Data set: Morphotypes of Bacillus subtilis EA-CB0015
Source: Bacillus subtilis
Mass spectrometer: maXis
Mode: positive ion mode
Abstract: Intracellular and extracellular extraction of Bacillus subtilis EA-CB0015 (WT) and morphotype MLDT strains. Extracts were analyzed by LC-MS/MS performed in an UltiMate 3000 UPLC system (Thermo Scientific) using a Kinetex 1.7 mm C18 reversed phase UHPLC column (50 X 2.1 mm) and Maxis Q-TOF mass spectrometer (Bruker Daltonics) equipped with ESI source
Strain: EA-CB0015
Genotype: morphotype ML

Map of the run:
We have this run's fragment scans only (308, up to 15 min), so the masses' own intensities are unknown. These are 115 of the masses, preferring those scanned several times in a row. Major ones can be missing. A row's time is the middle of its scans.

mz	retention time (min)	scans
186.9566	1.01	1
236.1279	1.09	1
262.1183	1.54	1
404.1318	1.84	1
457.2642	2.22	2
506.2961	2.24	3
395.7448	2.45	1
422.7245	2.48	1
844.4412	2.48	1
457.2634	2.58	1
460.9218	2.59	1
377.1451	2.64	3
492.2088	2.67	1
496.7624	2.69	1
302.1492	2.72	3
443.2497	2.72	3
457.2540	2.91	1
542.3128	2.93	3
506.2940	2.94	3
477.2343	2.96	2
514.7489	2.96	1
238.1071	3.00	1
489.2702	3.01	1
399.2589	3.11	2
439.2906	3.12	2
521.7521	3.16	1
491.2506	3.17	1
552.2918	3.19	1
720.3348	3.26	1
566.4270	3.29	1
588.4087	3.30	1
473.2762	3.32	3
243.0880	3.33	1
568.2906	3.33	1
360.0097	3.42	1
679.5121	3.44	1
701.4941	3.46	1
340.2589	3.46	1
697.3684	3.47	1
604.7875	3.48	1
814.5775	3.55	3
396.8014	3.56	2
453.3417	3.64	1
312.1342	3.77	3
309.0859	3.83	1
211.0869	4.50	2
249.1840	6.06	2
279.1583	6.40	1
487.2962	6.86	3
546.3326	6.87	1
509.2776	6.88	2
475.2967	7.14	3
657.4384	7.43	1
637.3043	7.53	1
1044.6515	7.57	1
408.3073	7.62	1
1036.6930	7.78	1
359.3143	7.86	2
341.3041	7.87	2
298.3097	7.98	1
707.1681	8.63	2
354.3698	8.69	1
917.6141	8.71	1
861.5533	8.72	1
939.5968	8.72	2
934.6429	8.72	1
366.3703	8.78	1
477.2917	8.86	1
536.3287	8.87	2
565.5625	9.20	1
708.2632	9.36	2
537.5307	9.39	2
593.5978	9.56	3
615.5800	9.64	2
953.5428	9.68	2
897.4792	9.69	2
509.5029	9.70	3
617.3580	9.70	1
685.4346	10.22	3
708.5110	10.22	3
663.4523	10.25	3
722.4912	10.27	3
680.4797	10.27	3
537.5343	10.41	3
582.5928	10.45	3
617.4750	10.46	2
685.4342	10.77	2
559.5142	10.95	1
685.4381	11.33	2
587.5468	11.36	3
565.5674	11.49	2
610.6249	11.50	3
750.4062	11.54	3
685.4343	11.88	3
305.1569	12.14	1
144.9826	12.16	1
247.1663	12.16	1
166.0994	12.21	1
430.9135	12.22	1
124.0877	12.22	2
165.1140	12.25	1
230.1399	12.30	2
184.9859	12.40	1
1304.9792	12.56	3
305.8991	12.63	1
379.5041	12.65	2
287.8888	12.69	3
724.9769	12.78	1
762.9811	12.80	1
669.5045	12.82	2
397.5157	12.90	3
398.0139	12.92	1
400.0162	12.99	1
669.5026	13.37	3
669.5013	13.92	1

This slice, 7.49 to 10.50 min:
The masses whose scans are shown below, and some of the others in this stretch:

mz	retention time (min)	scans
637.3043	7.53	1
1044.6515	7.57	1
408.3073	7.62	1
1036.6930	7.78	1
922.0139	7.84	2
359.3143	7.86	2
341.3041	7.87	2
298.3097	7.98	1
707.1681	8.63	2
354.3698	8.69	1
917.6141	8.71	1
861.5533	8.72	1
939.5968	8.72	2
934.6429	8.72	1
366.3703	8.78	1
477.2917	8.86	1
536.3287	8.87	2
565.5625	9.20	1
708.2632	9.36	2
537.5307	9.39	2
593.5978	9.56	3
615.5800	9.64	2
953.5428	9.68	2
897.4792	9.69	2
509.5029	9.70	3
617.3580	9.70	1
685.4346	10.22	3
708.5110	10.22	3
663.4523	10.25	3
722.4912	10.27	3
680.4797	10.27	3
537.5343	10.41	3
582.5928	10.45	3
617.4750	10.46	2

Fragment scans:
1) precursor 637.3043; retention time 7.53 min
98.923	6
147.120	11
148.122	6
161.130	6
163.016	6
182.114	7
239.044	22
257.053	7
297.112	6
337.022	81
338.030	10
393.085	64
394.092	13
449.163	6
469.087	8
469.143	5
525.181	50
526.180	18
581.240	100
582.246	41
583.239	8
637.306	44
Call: Ion formula probably C33H51O8P2+.
Candidates for C33H50O8P2 [M+H]+, with the chance of each: 0.47 CC(C)(C)c1ccc(OP2(=O)OCC3(CO2)COP(=O)(Oc2ccc(C(C)(C)C)cc2C(C)(C)C)OC3)c(C(C)(C)C)c1 | 0.53 something else
Annotated peaks: 637.306: C33H51O8P2+ precursor | 581.240: C29H43O8P2+ | 525.181: C25H35O8P2+ | 449.163: C23H31O5P2+ | 393.085: C15H23O8P2+ | 239.044: C4H17O7P2+ | 163.016: C5H8O4P+

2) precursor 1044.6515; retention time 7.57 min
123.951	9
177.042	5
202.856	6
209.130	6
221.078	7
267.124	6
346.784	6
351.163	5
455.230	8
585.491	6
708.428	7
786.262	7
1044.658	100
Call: Ion formula probably C52H91N7NaO13+. Class: Peptidomimetics. A better scan would help confirm this.

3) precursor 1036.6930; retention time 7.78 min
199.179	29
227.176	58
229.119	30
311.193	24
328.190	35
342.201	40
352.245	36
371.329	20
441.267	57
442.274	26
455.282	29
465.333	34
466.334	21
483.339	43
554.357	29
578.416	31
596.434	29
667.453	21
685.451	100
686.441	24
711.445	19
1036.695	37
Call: Likely formula C53H93N7O13 ([M+H]+, ion C53H94N7O13+).
Candidates for C53H93N7O13 [M+H]+, with the chance of each: 0.11 Surfactin C, CC(C)CCCCCCCCCC1CC(O)=NC(CCC(=O)O)C(O)=NC(CC(C)C)C(O)=NC(CC(C)C)C(O)=NC(C(C)C)C(O)=NC(CC(=O)O)C(O)=NC(CC(C)C)C(O)=NC(CC(C)C)C(=O)O1 | 0.11 CCCCCCCCCCCCC1CC(=O)NC(CCC(=O)O)C(=O)NC(CC(C)C)C(=O)NC(CC(C)C)C(=O)NC(C(C)C)C(=O)NC(CC(=O)O)C(=O)NC(CC(C)C)C(=O)NC(CC(C)C)C(=O)O1 | 0.06 CCC(C)CCCCCCCCC1CC(O)=NC(CCC(=O)O)C(O)=NC(CC(C)C)C(O)=NC(CC(C)C)C(O)=NC(C(C)C)C(O)=NC(CC(=O)O)C(O)=NC(CC(C)C)C(O)=NC(CC(C)C)C(=O)O1 | 0.04 CC(C)CCCCCCCCCCC1OC(=O)C(CC(C)C)NC(=O)C(CC(C)C)NC(=O)C(CC(=O)O)NC(=O)C(C(C)C)NC(=O)C(CC(C)C)NC(=O)C(CC(C)C)NC(=O)C(CCC(=O)O)NC1=O | 0.68 something else
Annotated peaks: 1036.695: C53H94N7O13+ precursor | 311.193: C11H27N4O6+ | 227.176: C12H23N2O2+

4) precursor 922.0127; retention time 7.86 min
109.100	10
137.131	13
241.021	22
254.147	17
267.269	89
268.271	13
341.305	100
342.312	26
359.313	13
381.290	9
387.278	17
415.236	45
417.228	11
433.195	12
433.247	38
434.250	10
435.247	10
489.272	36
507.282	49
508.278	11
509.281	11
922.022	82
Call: Unassigned.

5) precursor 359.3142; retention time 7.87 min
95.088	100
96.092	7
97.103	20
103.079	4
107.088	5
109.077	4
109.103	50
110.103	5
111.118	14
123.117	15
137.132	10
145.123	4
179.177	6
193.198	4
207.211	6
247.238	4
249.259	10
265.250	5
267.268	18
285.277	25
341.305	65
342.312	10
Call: Ion formula C21H43O4+; adduct and structure open. Class: Glycerolipids.
Annotated peaks: 341.305: C21H41O3+ | 267.268: C18H35O+ | 249.259: C18H33+ | 137.132: C10H17+ | 123.117: C9H15+ | 111.118: C8H15+ | 109.103: C8H13+

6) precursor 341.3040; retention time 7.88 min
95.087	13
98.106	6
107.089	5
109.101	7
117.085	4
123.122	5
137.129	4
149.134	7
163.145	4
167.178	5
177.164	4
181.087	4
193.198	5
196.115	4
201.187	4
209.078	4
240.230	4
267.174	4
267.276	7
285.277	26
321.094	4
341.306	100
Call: Ion formula probably C21H41O3+.

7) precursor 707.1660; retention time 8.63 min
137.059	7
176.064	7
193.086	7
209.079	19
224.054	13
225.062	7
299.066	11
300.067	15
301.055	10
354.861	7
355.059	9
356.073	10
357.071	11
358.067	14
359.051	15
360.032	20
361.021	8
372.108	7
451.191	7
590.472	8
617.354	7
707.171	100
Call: Reads as siloxane background ion. A better scan would help confirm this.

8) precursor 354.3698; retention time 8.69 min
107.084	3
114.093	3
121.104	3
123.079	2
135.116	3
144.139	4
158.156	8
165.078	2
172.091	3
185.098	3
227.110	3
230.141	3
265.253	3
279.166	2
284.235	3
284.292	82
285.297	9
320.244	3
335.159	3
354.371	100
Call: Ion formula C23H48NO+; adduct and structure open. A better scan would help confirm this.

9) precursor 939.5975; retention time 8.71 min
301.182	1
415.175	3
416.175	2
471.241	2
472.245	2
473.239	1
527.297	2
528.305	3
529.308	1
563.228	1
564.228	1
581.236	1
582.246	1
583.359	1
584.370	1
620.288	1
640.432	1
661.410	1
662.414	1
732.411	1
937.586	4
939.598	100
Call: Ion formula probably C56H84NaO10+.
Candidates for C56H84O10 [M+Na]+, with the chance of each: 0.38 CC(C)(C)c1cc(CCC(=O)OCC(CO)(COC(=O)CCc2cc(C(C)(C)C)c(O)c(C(C)(C)C)c2)COC(=O)CCc2cc(C(C)(C)C)c(O)c(C(C)(C)C)c2)cc(C(C)(C)C)c1O | 0.62 something else
Annotated peaks: 939.598: C56H84NaO10+ precursor | 471.241: C27H35O7+ | 301.182: C19H25O3+

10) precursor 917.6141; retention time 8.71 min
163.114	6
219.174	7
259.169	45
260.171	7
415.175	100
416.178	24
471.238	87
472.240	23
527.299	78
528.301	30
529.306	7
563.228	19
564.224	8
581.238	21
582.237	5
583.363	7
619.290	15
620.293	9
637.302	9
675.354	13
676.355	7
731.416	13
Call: Likely CC(C)(C)c1cc(CCC(=O)OCC(CO)(COC(=O)CCc2cc(C(C)(C)C)c(O)c(C(C)(C)C)c2)COC(=O)CCc2cc(C(C)(C)C)c(O)c(C(C)(C)C)c2)cc(C(C)(C)C)c1O (C56H84O10, [M+H]+).
Candidates for C56H84O10 [M+H]+, with the chance of each: 0.73 CC(C)(C)c1cc(CCC(=O)OCC(CO)(COC(=O)CCc2cc(C(C)(C)C)c(O)c(C(C)(C)C)c2)COC(=O)CCc2cc(C(C)(C)C)c(O)c(C(C)(C)C)c2)cc(C(C)(C)C)c1O | 0.27 something else
Annotated peaks: 731.416: C44H59O9+ | 675.354: C40H51O9+ | 637.302: C36H45O10+ | 619.290: C36H43O9+ | 583.363: C35H51O7+ | 581.238: C32H37O10+ | 563.228: C32H35O9+ | 527.299: C31H43O7+ | 471.238: C27H35O7+ | 415.175: C23H27O7+ | 259.169: C17H23O2+ | 219.174: C15H23O+ (*Cc1cc(C(C)(C)C)c(O)c(C(C)(C)C)c1)

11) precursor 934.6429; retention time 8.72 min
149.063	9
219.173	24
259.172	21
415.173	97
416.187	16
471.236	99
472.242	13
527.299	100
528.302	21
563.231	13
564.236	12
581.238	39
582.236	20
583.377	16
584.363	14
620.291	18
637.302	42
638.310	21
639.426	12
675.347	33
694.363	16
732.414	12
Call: Comes out with scan 10, and the two masses fit one molecule, C56H84O10, as [M+H]+ there and [M+NH4]+ here. Tentatively CC(C)(C)c1cc(CCC(=O)OCC(CO)(COC(=O)CCc2cc(C(C)(C)C)c(O)c(C(C)(C)C)c2)COC(=O)CCc2cc(C(C)(C)C)c(O)c(C(C)(C)C)c2)cc(C(C)(C)C)c1O (C56H84O10, [M+NH4]+). A better scan would help confirm this.
Candidates for C56H84O10 [M+NH4]+, with the chance of each: 0.68 CC(C)(C)c1cc(CCC(=O)OCC(CO)(COC(=O)CCc2cc(C(C)(C)C)c(O)c(C(C)(C)C)c2)COC(=O)CCc2cc(C(C)(C)C)c(O)c(C(C)(C)C)c2)cc(C(C)(C)C)c1O | 0.32 something else
Annotated peaks: 694.363: C39H52NO10+ | 639.426: C39H59O7+ | 637.302: C36H45O10+ | 584.363: C34H50NO7+ | 583.377: C39H51O4+ | 582.236: C31H36NO10+ | 581.238: C32H37O10+ | 527.299: C31H43O7+ | 416.187: C26H26NO4+ | 259.172: C17H23O2+

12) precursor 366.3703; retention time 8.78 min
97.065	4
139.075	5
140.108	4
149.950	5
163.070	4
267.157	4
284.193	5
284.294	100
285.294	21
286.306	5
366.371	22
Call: Tentatively N-cyclohexyloctadecanamide, CCCCCCCCCCCCCCCCCC(=O)NC1CCCCC1 or a related isomer (C24H47NO, [M+H]+).
Annotated peaks: 366.371: C24H48NO+ precursor | 284.294: C18H38NO+ | 140.108: C8H14NO+ | 97.065: C6H9O+

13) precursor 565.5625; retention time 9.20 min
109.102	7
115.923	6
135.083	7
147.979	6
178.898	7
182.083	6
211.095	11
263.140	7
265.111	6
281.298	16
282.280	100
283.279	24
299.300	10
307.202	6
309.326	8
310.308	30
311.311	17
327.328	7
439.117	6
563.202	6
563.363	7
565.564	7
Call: Tentatively N-[2-(hexadecanoylamino)ethyl]octadecanamide, CCCCCCCCCCCCCCCCCC(=O)NCCNC(=O)CCCCCCCCCCCCCCC or a related isomer (C36H72N2O2, [M+H]+). A better scan would help confirm this.
Annotated peaks: 565.564: C36H73N2O2+ precursor | 327.328: C21H43O2+ | 309.326: C20H41N2+ | 282.280: C18H36NO+ | 281.298: C18H37N2+ | 109.102: C8H13+

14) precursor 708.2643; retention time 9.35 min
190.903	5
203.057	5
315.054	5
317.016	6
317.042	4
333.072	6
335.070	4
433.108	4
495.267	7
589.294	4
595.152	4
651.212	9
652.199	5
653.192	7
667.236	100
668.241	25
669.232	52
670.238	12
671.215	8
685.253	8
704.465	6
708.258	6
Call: Ranked ion formulas (unconfirmed): C30H46NO18+ 0.12.

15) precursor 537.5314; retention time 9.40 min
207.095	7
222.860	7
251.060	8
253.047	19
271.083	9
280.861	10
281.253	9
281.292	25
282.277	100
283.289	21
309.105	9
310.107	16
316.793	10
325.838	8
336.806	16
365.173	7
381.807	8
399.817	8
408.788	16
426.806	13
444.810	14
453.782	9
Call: Ion formula probably C34H69N2O2+. A better scan would help confirm this.

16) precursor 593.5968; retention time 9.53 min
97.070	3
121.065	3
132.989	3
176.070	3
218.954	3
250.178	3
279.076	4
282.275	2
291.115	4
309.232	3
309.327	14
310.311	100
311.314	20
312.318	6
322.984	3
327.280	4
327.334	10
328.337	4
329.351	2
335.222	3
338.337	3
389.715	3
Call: Tentatively CCCCCCCCCCCCCCCCCC(=O)NCCNC(=O)CCCCCCCCCCCCCCCCC or a related isomer (C38H76N2O2, [M+H]+). A better scan would help confirm this.
Annotated peaks: 310.311: C20H40NO+ | 309.327: C20H41N2+

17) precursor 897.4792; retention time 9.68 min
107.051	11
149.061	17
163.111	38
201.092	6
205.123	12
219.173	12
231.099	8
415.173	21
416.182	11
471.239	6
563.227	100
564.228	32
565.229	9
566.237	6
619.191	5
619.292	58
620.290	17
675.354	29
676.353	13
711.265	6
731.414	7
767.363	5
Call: Ion formula probably C53H69O12+.
Candidates for C53H68O12 [M+H]+, with the chance of each: 0.14 CC(C)(C)c1cc(CCC(=O)OCC(COC(=O)CCc2ccc(O)cc2)(COC(=O)CCc2ccc(O)cc2)COC(=O)CCc2cc(C(C)(C)C)c(O)c(C(C)(C)C)c2)ccc1O (in silico) | 0.86 something else
Annotated peaks: 675.354: C40H51O9+ | 619.292: C36H43O9+ | 563.227: C32H35O9+ | 471.239: C27H35O7+ | 205.123: C13H17O2+ | 201.092: C13H13O2+ | 163.111: C11H15O+ | 149.061: C9H9O2+ | 107.051: C7H7O+

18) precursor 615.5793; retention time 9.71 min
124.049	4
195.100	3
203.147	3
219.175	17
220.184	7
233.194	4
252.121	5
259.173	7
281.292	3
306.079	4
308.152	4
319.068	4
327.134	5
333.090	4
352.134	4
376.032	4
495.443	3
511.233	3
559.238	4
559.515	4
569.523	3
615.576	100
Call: Appears at about the same time as scan 16, and together they fit one molecule, C38H76N2O2, as [M+H]+ there and [M+Na]+ here. The ion is then C38H76N2NaO2+.

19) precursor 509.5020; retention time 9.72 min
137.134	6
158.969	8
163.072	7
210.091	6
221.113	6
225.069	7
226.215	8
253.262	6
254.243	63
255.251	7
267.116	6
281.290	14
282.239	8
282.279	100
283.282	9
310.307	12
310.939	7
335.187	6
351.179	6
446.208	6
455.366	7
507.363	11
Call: Ion formula C32H65N2O2+; adduct and structure open. A better scan would help confirm this.

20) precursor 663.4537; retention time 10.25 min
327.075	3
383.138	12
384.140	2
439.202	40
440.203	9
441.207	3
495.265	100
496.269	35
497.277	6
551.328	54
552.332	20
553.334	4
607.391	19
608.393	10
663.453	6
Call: [M+H]+ of Tris(2,4-di-tert-butylphenyl)phosphate (C42H63O4P); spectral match. CC(C)(C)c1ccc(OP(=O)(Oc2ccc(C(C)(C)C)cc2C(C)(C)C)Oc2ccc(C(C)(C)C)cc2C(C)(C)C)c(C(C)(C)C)c1. Class: Organic acids and derivatives > Organic phosphoric acids and derivatives.
Annotated peaks: 663.453: C42H64O4P+ precursor | 607.391: C38H56O4P+ | 551.328: C34H48O4P+ | 495.265: C30H40O4P+ | 439.202: C26H32O4P+

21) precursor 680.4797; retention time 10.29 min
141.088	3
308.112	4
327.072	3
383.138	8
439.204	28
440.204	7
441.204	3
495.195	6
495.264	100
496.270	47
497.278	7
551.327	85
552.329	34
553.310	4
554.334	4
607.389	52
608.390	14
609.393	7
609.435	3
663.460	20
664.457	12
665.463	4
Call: Comes out with scan 20, and the two masses fit one molecule, C42H63O4P, as [M+H]+ there and [M+NH4]+ here. So this ion is probably C42H67NO4P+.
Annotated peaks: 663.460: C42H64O4P+ | 607.389: C38H56O4P+ | 551.327: C34H48O4P+ | 495.264: C30H40O4P+ | 439.204: C26H32O4P+

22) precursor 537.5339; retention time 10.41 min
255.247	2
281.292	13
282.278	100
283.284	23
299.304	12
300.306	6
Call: Tentatively N-[2-(hexadecanoylamino)ethyl]hexadecanamide, CCCCCCCCCCCCCCCC(=O)NCCNC(=O)CCCCCCCCCCCCCCC or a related isomer (C34H68N2O2, [M+H]+). Class: Fatty Acyls. A better scan would help confirm this.
Annotated peaks: 299.304: C18H39N2O+ | 282.278: C18H36NO+

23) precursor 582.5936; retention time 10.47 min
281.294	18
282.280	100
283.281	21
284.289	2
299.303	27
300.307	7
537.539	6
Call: Likely N-[2-(hexadecanoylamino)ethyl]octadecanamide, CCCCCCCCCCCCCCCCCC(=O)NCCNC(=O)CCCCCCCCCCCCCCC or a close isomer (C36H72N2O2, [M+NH4]+).
Annotated peaks: 537.539: C34H69N2O2+ | 282.280: C18H36NO+ | 281.294: C18H37N2+

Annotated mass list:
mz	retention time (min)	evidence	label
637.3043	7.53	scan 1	tentatively C33H51O8P2+
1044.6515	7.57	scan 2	tentatively C52H91N7NaO13+
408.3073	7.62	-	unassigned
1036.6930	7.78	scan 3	probably C53H93N7O13 [M+H]+
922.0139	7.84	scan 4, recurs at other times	unassigned (perhaps background, or a peak's tail)
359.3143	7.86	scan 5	C21H43O4+
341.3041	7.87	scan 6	tentatively C21H41O3+
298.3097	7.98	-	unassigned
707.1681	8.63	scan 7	probably a siloxane background ion
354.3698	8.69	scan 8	probably C23H48NO+
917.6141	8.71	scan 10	likely CC(C)(C)c1cc(CCC(=O)OCC(CO)(COC(=O)CCc2cc(C(C)(C)C)c(O)c(C(C)(C)C)c2)COC(=O)CCc2cc(C(C)(C)C)c(O)c(C(C)(C)C)c2)cc(C(C)(C)C)c1O, C56H84O10 [M+H]+, usually a lab contaminant
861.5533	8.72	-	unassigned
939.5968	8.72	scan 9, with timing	probably [M+Na]+ of the molecule that gives 917.6141 (C56H84O10), usually a lab contaminant
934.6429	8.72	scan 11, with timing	probably [M+NH4]+ of the molecule that gives 917.6141 (C56H84O10), usually a lab contaminant
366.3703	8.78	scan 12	tentatively N-cyclohexyloctadecanamide or an isomer, C24H47NO [M+H]+, usually a lab contaminant
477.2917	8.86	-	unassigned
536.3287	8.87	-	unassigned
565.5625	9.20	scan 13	tentatively N-[2-(hexadecanoylamino)ethyl]octadecanamide or an isomer, C36H72N2O2 [M+H]+, usually a lab contaminant
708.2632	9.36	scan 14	unassigned
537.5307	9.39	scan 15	tentatively C34H69N2O2+
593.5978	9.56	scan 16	tentatively CCCCCCCCCCCCCCCCCC(=O)NCCNC(=O)CCCCCCCCCCCCCCCCC or an isomer, C38H76N2O2 [M+H]+, usually a lab contaminant
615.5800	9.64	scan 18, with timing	probably [M+Na]+ of the molecule that gives 593.5978 (C38H76N2O2), usually a lab contaminant
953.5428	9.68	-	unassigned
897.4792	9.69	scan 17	tentatively C53H69O12+
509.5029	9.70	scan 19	probably C32H65N2O2+
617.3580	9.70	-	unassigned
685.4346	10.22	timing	probably [M+Na]+ of the molecule that gives 663.4523 (putatively Tris(2,4-di-tert-butylphenyl)phosphate), usually a lab contaminant
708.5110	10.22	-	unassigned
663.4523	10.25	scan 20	putatively Tris(2,4-di-tert-butylphenyl)phosphate, C42H63O4P [M+H]+, usually a lab contaminant
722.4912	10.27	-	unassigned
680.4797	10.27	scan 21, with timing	probably [M+NH4]+ of the molecule that gives 663.4523 (putatively Tris(2,4-di-tert-butylphenyl)phosphate), usually a lab contaminant
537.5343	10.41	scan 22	tentatively N-[2-(hexadecanoylamino)ethyl]hexadecanamide or an isomer, C34H68N2O2 [M+H]+, usually a lab contaminant
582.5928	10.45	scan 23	likely N-[2-(hexadecanoylamino)ethyl]octadecanamide or an isomer, C36H72N2O2 [M+NH4]+, usually a lab contaminant
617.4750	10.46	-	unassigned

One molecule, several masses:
- At 8.71 min, 3 masses probably come from one molecule, likely CC(C)(C)c1cc(CCC(=O)OCC(CO)(COC(=O)CCc2cc(C(C)(C)C)c(O)c(C(C)(C)C)c2)COC(=O)CCc2cc(C(C)(C)C)c(O)c(C(C)(C)C)c2)cc(C(C)(C)C)c1O (C56H84O10), usually a lab contaminant: 917.6141 [M+H]+, 939.5968 [M+Na]+ and 934.6429 [M+NH4]+.
- At 9.56 min, 2 masses probably come from one molecule, tentatively CCCCCCCCCCCCCCCCCC(=O)NCCNC(=O)CCCCCCCCCCCCCCCCC or an isomer (C38H76N2O2), usually a lab contaminant: 593.5978 [M+H]+ and 615.5800 [M+Na]+.
- At 10.25 min, 3 masses probably come from one molecule, putatively Tris(2,4-di-tert-butylphenyl)phosphate (C42H63O4P), usually a lab contaminant: 663.4523 [M+H]+, 685.4346 [M+Na]+ and 680.4797 [M+NH4]+.